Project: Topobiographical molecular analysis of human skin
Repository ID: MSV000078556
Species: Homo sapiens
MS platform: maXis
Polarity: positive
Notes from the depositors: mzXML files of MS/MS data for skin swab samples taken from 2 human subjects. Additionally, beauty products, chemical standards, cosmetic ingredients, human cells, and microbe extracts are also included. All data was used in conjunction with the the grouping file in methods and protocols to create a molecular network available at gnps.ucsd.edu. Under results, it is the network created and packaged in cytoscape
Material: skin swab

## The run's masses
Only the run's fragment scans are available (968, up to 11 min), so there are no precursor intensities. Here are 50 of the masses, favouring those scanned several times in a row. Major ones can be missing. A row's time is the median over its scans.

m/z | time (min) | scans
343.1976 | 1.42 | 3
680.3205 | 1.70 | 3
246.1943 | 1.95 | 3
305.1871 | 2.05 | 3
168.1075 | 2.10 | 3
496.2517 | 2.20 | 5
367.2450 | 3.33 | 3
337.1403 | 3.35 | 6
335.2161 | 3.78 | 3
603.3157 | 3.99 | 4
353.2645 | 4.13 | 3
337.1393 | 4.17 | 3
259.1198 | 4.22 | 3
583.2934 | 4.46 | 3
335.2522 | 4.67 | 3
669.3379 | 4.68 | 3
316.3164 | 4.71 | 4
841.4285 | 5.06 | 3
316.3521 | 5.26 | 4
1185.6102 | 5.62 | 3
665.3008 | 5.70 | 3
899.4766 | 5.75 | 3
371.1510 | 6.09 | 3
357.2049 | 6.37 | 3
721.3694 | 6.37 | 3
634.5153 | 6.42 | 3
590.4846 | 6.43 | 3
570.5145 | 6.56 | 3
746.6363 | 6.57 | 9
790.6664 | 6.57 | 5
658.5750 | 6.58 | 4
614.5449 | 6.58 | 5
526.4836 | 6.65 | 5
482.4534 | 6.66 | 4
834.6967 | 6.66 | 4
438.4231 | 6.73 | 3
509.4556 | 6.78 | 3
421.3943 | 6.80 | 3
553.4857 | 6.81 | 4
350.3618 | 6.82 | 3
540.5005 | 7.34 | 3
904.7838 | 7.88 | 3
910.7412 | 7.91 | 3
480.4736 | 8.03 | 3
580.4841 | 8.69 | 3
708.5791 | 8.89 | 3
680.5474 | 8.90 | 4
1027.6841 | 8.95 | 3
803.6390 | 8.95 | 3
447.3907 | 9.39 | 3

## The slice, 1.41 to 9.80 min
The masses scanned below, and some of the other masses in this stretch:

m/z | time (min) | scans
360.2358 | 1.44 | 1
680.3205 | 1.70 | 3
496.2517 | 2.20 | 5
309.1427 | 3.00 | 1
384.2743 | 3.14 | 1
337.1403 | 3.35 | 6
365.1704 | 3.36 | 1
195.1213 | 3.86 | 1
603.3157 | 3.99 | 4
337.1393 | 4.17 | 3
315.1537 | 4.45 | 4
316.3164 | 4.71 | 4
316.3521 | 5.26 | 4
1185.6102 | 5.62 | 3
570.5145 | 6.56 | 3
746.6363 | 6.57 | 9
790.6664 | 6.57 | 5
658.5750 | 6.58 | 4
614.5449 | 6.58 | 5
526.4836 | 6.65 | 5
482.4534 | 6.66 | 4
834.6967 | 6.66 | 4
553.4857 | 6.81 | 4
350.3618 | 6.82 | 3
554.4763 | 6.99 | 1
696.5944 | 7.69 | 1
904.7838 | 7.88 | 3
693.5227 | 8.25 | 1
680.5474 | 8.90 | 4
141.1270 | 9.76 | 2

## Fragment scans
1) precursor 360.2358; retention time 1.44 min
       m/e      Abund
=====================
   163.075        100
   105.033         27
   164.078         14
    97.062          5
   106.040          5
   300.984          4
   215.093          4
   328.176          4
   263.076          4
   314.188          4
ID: Ion formula probably C16H35NNaO6+. Another ion of the same compound would help confirm this. Confidence 0.69.
Peak assignments: 97.062: C4H10NaO+; 105.033: C7H5O+; 163.075: C10H11O2+

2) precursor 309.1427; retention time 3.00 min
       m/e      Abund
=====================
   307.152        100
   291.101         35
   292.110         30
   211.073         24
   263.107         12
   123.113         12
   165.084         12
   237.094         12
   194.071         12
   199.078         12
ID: Ion formula probably C15H21N2O5+. This scan alone may not settle the call. Much of the strong signal is not assigned to this ion.

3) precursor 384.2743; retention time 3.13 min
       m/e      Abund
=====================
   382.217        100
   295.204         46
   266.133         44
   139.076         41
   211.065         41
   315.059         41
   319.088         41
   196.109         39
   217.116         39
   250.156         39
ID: Ion formula probably C21H38NO5+.

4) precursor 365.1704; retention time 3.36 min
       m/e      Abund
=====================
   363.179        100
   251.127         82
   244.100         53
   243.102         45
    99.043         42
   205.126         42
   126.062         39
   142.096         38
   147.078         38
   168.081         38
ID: Ion formula probably C18H25N2O6+. The call may need more than this one scan.

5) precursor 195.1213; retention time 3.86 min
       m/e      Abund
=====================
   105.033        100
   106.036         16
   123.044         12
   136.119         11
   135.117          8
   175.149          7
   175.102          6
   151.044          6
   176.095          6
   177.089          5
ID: Ion formula probably C8H19O5+. May be an in-source fragment.

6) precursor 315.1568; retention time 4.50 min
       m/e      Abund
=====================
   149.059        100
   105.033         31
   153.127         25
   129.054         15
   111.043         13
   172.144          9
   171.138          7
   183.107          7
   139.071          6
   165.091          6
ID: Ion formula probably C19H23O4+. This scan alone may not settle the call. Confidence 0.52.
Structure candidates for C19H22O4 [M+H]+, most likely first: Platyphyllonol, O=C(CCc1ccc(O)cc1)CC(O)CCc1ccc(O)cc1: 16%; none of these: 84%
Peak assignments: 105.033: C7H5O+; 111.043: C6H7O2+; 129.054: C6H9O3+; 149.059: C9H9O2+; 153.127: C10H17O+; 165.091: C10H13O2+

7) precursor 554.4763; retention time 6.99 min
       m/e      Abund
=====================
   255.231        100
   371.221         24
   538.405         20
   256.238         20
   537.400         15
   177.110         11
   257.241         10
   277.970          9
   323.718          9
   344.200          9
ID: Ion formula probably C33H64NO5+. Confidence 0.57.
Peak assignments: 255.231: C16H31O2+

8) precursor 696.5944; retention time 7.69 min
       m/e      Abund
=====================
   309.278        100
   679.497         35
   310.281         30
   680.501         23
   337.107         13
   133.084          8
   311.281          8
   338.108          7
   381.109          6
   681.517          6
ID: Ion formula probably C38H82NO9+. The call may need more than this one scan.

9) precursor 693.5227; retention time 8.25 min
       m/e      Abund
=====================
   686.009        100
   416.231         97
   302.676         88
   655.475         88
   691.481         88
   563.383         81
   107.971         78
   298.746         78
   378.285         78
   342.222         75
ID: Ion formula probably C39H74NaO8+. Another ion of the same compound would help confirm this.

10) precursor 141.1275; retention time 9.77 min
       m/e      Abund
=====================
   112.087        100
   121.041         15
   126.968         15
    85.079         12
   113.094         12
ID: Ion formula probably C9H17O+. Confidence 0.89.
Structure candidates, most likely first: Ethyl heptanoate, CCCCCCC(=O)OCC as [M+H-H2O]+: 25%; nona-4,6-dien-3-ol, CCC=CC=CC(O)CC as [M+H]+: 4%; none of these: 71%
Peak assignments: 113.094: C7H13O+ (C2H4 lost)

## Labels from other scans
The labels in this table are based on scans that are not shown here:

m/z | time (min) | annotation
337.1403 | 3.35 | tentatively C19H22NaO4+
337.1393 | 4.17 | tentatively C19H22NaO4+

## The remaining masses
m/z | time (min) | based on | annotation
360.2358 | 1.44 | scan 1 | tentatively C16H35NNaO6+
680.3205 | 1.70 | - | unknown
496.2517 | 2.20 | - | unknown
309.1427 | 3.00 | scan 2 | tentatively C15H21N2O5+ (the spectrum may be mixed)
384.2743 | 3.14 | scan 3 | tentatively C21H38NO5+
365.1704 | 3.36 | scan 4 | tentatively C18H25N2O6+
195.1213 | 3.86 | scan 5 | tentatively C8H19O5+
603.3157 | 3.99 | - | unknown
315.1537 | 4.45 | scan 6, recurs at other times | tentatively C19H23O4+ (perhaps background, or a peak's tail)
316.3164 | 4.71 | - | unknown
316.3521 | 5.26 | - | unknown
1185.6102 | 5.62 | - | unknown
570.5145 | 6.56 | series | likely an ethoxylated polymer, in a series 44.026 Da apart in neutral mass
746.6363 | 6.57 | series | likely an ethoxylated polymer, in a series 44.026 Da apart in neutral mass
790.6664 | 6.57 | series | likely an ethoxylated polymer, in a series 44.026 Da apart in neutral mass
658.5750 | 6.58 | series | likely an ethoxylated polymer, in a series 44.026 Da apart in neutral mass
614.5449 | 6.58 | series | likely an ethoxylated polymer, in a series 44.026 Da apart in neutral mass
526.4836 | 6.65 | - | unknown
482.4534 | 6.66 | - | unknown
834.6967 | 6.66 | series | likely an ethoxylated polymer, in a series 44.026 Da apart in neutral mass
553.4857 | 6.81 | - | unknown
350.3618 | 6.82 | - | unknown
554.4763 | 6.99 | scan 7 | tentatively C33H64NO5+
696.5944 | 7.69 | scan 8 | tentatively C38H82NO9+
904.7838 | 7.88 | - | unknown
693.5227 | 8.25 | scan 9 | tentatively C39H74NaO8+
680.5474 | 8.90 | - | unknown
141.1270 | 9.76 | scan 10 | tentatively C9H17O+